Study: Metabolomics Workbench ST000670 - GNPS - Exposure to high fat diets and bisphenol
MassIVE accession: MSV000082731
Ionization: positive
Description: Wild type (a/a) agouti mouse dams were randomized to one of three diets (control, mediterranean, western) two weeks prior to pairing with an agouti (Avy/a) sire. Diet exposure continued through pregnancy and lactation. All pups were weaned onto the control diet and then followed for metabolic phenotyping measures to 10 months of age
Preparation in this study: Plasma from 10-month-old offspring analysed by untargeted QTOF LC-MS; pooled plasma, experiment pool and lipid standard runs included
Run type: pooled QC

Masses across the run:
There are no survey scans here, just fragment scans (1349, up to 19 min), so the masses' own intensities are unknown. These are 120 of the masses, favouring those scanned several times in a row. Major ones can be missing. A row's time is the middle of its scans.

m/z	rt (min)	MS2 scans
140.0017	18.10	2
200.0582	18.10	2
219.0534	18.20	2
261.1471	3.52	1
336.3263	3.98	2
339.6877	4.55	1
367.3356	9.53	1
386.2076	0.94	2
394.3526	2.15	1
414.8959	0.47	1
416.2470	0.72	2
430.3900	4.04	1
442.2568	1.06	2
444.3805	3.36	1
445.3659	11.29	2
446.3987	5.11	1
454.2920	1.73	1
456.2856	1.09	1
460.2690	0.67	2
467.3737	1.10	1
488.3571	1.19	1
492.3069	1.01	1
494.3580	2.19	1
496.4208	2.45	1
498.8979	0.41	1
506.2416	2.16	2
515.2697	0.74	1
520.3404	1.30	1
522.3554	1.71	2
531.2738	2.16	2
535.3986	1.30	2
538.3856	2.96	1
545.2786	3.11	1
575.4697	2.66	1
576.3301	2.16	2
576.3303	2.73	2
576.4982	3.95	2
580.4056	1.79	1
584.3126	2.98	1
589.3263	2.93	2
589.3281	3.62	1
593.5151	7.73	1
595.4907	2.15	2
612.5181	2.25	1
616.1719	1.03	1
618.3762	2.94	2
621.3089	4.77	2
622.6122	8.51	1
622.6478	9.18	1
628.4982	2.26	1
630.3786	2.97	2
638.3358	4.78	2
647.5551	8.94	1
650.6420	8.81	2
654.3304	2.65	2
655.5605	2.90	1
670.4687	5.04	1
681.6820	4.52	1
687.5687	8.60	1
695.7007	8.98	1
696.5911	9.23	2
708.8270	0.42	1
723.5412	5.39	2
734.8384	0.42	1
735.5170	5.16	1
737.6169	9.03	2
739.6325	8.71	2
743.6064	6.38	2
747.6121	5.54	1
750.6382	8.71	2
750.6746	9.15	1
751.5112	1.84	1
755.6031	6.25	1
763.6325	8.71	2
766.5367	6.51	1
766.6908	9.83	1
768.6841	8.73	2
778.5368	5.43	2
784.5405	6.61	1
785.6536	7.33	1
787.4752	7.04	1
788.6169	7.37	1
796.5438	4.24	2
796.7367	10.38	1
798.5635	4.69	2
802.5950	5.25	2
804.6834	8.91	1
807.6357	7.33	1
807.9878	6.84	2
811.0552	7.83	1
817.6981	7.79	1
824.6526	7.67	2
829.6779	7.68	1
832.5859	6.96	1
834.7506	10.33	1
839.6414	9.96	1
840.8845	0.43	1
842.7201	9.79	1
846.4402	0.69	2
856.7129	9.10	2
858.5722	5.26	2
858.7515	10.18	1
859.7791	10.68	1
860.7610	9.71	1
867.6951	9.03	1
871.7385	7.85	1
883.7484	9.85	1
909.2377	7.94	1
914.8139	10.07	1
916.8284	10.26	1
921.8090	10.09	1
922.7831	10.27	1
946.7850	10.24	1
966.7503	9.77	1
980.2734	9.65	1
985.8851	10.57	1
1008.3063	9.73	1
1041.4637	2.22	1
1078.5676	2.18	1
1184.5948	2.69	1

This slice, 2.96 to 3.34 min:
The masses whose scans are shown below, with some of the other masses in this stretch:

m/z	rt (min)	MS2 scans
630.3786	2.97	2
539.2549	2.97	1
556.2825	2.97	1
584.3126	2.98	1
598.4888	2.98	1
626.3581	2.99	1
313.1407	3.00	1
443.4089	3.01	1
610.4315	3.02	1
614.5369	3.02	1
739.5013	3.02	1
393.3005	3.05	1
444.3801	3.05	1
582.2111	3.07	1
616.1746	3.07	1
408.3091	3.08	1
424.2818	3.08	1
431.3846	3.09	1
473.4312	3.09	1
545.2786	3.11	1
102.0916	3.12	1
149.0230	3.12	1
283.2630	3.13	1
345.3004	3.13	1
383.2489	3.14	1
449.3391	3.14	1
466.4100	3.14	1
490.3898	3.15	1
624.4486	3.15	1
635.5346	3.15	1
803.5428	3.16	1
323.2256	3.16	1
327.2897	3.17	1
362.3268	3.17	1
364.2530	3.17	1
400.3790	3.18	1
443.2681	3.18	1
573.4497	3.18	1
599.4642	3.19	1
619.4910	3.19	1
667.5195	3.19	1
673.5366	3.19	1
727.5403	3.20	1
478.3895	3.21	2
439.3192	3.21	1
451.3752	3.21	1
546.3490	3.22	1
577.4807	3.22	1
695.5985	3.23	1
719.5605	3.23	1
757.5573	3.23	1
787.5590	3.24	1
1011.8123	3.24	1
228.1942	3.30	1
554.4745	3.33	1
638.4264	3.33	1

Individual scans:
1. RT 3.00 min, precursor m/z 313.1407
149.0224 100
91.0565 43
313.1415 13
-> Likely Benzyl butyl phthalate, CCCCOC(=O)c1ccccc1C(=O)OCc1ccccc1 or a close isomer (C19H20O4, [M+H]+). Class: Benzene and substituted derivatives.
Candidates for C19H20O4 [M+H]+, with the chance of each:
Benzyl butyl phthalate, CCCCOC(=O)c1ccccc1C(=O)OCc1ccccc1 0.45
something else 0.55
Peak assignments:
149.0224 C8H5O3+ loss of C11H16O
313.1415 C19H21O4+ (precursor)

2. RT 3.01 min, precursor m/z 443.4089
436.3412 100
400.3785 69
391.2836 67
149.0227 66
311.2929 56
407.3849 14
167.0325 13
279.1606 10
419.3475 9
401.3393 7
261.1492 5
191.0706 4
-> Tentative composition C27H55O4+. Some main peaks are unassigned, so the spectrum may be mixed.

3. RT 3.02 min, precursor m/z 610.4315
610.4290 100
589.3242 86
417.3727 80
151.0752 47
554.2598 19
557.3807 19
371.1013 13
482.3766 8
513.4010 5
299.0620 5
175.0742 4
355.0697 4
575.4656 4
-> Ion C34H60NO8+, likely [M+NH4]+ of C34H56O8; structure open. Class: Prenol lipids.
Candidates for C34H56O8 [M+NH4]+, with the chance of each:
Cc1c(OC2OC(C(=O)O)C(O)C(O)C2O)cc2c(c1C)OC(C)(CCCC(C)CCCC(C)CCCC(C)C)CC2 (in silico) 0.18
something else 0.82
Peak assignments:
151.0752 C9H11O2+
417.3727 C28H49O2+ loss of C6H11NO6
557.3807 C34H53O6+ loss of 2 H2O + NH3
610.4290 C34H60NO8+ (precursor)

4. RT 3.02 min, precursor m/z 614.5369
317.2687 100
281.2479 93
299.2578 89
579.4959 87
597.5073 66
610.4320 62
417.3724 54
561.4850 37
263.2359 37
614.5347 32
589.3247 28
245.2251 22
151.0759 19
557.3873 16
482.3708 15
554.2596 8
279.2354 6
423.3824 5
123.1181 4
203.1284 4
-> The ion is C36H72NO6+.
Peak assignments:
151.0759 C9H11O2+
203.1284 C10H19O4+
245.2251 C18H29+
263.2359 C18H31O+
281.2479 C18H33O2+
299.2578 C18H35O3+
317.2687 C18H37O4+
423.3824 C27H51O3+ loss of C9H21NO3
561.4850 C36H65O4+ loss of 2 H2O + NH3
579.4959 C36H67O5+ loss of H2O + NH3
597.5073 C36H69O6+ loss of NH3
614.5347 C36H72NO6+ (precursor)

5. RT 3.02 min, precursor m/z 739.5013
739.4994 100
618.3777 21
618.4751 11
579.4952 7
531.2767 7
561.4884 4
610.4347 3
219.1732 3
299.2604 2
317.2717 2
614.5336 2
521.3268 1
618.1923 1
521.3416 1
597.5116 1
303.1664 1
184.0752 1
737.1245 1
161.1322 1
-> Tentative composition C41H71O11+. A better scan would help confirm this.
Candidates for C41H70O11 [M+H]+, with the chance of each:
Cc1c(C)c2c(c(C)c1OC1OC(COC3OC(C)C(O)C(O)C3O)C(O)C(O)C1O)CCC(C)(CCCC(C)CCCC(C)CCCC(C)C)O2 0.30
something else 0.70
Peak assignments:
161.1322 C12H17+
219.1732 C15H23O+
299.2604 C18H35O3+
531.2767 C26H43O11+
561.4884 C36H65O4+ loss of C5H6O7
579.4952 C36H67O5+ loss of C5H4O6
739.4994 C41H71O11+ (precursor)

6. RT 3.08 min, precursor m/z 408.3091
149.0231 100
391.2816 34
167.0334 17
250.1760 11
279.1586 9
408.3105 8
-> Ion C24H42NO4+, likely [M+NH4]+ of C24H38O4; structure open. Class: Benzene and substituted derivatives.
Peak assignments:
149.0231 C8H5O3+
167.0334 C8H7O4+
279.1586 C16H23O4+ loss of C8H19N
408.3105 C24H42NO4+ (precursor)

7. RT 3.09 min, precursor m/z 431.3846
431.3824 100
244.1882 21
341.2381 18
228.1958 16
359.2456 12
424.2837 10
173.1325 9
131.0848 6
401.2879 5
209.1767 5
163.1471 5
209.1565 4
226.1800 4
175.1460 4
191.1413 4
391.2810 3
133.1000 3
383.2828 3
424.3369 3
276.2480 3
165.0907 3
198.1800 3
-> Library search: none. No confident formula. Small ions: 173.1325 C13H17+.

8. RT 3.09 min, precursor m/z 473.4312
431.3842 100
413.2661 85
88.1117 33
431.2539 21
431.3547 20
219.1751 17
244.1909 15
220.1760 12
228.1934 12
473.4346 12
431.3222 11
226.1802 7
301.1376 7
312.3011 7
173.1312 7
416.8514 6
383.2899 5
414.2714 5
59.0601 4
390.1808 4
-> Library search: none. No confident formula. Mass differences fit C3H6 to 431.3842. Small ions: 88.1117 C5H14N+.

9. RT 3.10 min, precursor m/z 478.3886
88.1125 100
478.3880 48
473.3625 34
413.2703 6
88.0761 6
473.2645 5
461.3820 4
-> Tentative composition C29H52NO4+. The call may need more than this one scan.
Peak assignments:
88.0761 C4H10NO+
88.1125 C5H14N+
478.3880 C29H52NO4+ (precursor)

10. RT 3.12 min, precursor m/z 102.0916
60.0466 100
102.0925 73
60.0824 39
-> Tentative composition C5H12NO+.

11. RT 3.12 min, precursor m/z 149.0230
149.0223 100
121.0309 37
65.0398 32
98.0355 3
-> The ion is C8H5O3+.

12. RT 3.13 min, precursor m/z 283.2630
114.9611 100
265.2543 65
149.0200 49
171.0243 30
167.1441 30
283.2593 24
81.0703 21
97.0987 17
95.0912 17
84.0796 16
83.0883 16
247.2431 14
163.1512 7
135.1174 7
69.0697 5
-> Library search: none. No confident formula. Mass differences fit H2O to 265.2543, 2 H2O to 247.2431. Small ions: 167.1441 C11H19O+, 81.0703 C6H9+.

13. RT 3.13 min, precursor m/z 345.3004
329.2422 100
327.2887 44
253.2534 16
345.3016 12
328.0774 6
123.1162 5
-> The ion is C20H41O4+. Some main peaks are unassigned, so the spectrum may be mixed.

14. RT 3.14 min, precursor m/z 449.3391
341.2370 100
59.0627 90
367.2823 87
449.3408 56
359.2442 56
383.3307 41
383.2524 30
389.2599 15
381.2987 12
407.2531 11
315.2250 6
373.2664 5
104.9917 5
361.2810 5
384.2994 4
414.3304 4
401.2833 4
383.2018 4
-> Tentative composition C26H45N2O4+. This ion alone may not settle the call. Some main peaks are unassigned, so the spectrum may be mixed.

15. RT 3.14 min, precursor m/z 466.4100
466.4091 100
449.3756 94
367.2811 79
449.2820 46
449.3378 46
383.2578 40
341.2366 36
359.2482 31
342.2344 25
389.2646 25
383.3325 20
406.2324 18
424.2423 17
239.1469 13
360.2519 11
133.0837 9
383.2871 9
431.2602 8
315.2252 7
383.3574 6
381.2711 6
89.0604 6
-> Tentative composition C25H56NO6+. The call may need more than this one scan. Some main peaks are unassigned, so the spectrum may be mixed.

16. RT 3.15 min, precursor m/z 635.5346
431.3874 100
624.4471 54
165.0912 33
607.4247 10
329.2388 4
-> Tentative composition C38H71N2O5+. This ion alone may not settle the call.
Peak assignments:
165.0912 C10H13O2+

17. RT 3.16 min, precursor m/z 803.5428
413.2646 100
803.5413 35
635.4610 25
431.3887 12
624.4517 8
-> Comes out with scan 6, and together they fit one molecule, C24H38O4, as [M+NH4]+ there and [2M+Na]+ here. So this ion is probably C48H76NaO8+.
Peak assignments:
413.2646 C24H38NaO4+
635.4610 C39H64NaO5+ loss of C9H12O3
803.5413 C48H76NaO8+ (precursor)

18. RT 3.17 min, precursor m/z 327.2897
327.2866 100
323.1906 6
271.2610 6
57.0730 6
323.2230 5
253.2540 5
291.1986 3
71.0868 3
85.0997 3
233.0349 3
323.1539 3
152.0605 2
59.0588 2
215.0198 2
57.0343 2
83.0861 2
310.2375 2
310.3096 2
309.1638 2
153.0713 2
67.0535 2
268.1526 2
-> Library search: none. No confident formula. Small ions: 83.0861 C6H11+, 57.0343 C3H5O+.

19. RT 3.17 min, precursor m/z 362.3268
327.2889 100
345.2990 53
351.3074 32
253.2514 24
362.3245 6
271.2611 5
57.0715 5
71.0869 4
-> Likely the lipid MG 17:0 (C20H40O4, [M+NH4]+).
Peak assignments:
253.2514 C17H33O+
327.2889 C20H39O3+ loss of H2O + NH3
345.2990 C20H41O4+ loss of NH3
362.3245 C20H44NO4+ (precursor)

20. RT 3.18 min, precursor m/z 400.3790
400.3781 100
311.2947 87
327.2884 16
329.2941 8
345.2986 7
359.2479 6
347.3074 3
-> The ion is C24H50NO3+.
Candidates for C24H50NO3 [M]+, with the chance of each:
2-hydroxyethyl-dimethyl-(2-octadecanoyloxyethyl)azanium, CCCCCCCCCCCCCCCCCC(=O)OCC[N+](C)(C)CCO 0.11
CCCCCCCCCCCCCCCCC(=O)OCCC[N+](C)(C)CCO (in silico) 0.05
something else 0.84
Peak assignments:
311.2947 C20H39O2+ loss of C4H11NO
327.2884 C20H39O3+ loss of C4H11N
400.3781 C24H50NO3+ (precursor)

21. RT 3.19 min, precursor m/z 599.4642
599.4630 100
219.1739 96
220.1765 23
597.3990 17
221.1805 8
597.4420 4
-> Ion C36H64NaO5+, likely [M+Na]+ of C36H64O5; structure open. This ion alone may not settle the call.
Peak assignments:
219.1739 C15H23O+
599.4630 C36H64NaO5+ (precursor)

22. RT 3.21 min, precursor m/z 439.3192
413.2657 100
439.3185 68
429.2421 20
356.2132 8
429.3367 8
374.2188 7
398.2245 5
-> Tentative composition C27H44NaO3+. This ion alone may not settle the call. Some main peaks are unassigned, so the spectrum may be mixed.

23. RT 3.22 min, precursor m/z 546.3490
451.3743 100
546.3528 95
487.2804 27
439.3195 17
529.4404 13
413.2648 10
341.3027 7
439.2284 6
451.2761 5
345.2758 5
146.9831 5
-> Ion C26H54NNaO7P+, likely [M+Na]+ of C26H54NO7P; structure open.
Peak assignments:
439.3195 C22H48O6P+ loss of C4H6NNaO
451.3743 C26H52NaO4+ loss of H2NO3P
487.2804 C23H45NaO7P+ loss of C3H9N
546.3528 C26H54NNaO7P+ (precursor)

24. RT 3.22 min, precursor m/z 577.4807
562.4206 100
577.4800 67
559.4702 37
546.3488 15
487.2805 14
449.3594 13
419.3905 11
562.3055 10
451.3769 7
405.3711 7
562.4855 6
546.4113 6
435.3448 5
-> Appears at about the same time as scan 21, and together they fit one molecule, C36H64O5, as [M+Na]+ there and [M+H]+ here. So this ion is probably C36H65O5+.

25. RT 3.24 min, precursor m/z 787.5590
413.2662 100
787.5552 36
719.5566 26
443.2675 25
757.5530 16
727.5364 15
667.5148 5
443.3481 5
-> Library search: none. No confident formula. Mass differences fit CH2O to 757.5530, C2H4O2 to 727.5364.

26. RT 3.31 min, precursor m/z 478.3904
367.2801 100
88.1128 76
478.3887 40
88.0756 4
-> Tentative composition C29H52NO4+. A better scan would help confirm this.

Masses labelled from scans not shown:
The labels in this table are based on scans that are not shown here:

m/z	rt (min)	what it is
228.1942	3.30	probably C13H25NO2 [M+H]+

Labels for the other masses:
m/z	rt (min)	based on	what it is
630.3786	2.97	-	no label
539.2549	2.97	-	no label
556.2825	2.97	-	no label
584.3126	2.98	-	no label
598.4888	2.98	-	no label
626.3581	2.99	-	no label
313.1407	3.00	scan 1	likely Benzyl butyl phthalate or an isomer, C19H20O4 [M+H]+, usually a lab contaminant
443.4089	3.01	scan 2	tentatively C27H55O4+ (the spectrum may be mixed)
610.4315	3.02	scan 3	probably C34H56O8 [M+NH4]+
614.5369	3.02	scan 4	C36H72NO6+
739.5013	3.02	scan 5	tentatively C41H71O11+
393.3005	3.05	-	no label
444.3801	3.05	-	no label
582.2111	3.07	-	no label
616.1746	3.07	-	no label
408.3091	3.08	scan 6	probably C24H38O4 [M+NH4]+
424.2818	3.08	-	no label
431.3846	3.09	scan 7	no label
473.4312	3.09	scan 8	no label
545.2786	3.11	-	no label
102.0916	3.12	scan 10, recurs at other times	tentatively C5H12NO+ (perhaps background, or a peak's tail)
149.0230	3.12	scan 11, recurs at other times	probably C8H5O3+ (perhaps background, or a peak's tail)
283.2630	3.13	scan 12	no label
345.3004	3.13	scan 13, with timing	probably [M+H]+ of the molecule that gives 362.3268 (likely MG 17:0)
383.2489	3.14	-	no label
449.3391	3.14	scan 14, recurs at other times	tentatively C26H45N2O4+ (the spectrum may be mixed) (perhaps background, or a peak's tail)
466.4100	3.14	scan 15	tentatively C25H56NO6+ (the spectrum may be mixed)
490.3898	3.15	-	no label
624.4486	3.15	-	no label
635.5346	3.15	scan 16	tentatively C38H71N2O5+
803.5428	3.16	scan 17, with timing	probably [2M+Na]+ of the molecule that gives 408.3091 (C24H38O4)
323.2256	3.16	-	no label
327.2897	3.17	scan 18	no label
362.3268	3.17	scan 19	likely MG 17:0, C20H40O4 [M+NH4]+
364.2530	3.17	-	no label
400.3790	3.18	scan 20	C24H50NO3+
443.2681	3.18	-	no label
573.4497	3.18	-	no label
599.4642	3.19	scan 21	probably C36H64O5 [M+Na]+
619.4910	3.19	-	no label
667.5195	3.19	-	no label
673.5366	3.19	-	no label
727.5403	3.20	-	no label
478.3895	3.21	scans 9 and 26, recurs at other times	tentatively C29H52NO4+ (perhaps background, or a peak's tail)
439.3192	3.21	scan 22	tentatively C27H44NaO3+ (the spectrum may be mixed)
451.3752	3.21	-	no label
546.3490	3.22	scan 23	probably C26H54NO7P [M+Na]+
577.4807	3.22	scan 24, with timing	probably [M+H]+ of the molecule that gives 599.4642 (C36H64O5)
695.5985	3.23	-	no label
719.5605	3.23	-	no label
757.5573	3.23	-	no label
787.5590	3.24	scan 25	no label
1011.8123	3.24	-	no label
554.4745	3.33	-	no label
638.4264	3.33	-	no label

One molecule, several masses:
- At 3.08 min, 2 masses probably come from one molecule, C24H38O4: 408.3091 [M+NH4]+ and 803.5428 [2M+Na]+.
- At 3.17 min, 2 masses probably come from one molecule, likely MG 17:0 (C20H40O4): 362.3268 [M+NH4]+ and 345.3004 [M+H]+.
- At 3.19 min, 2 masses probably come from one molecule, C36H64O5: 599.4642 [M+Na]+ and 577.4807 [M+H]+.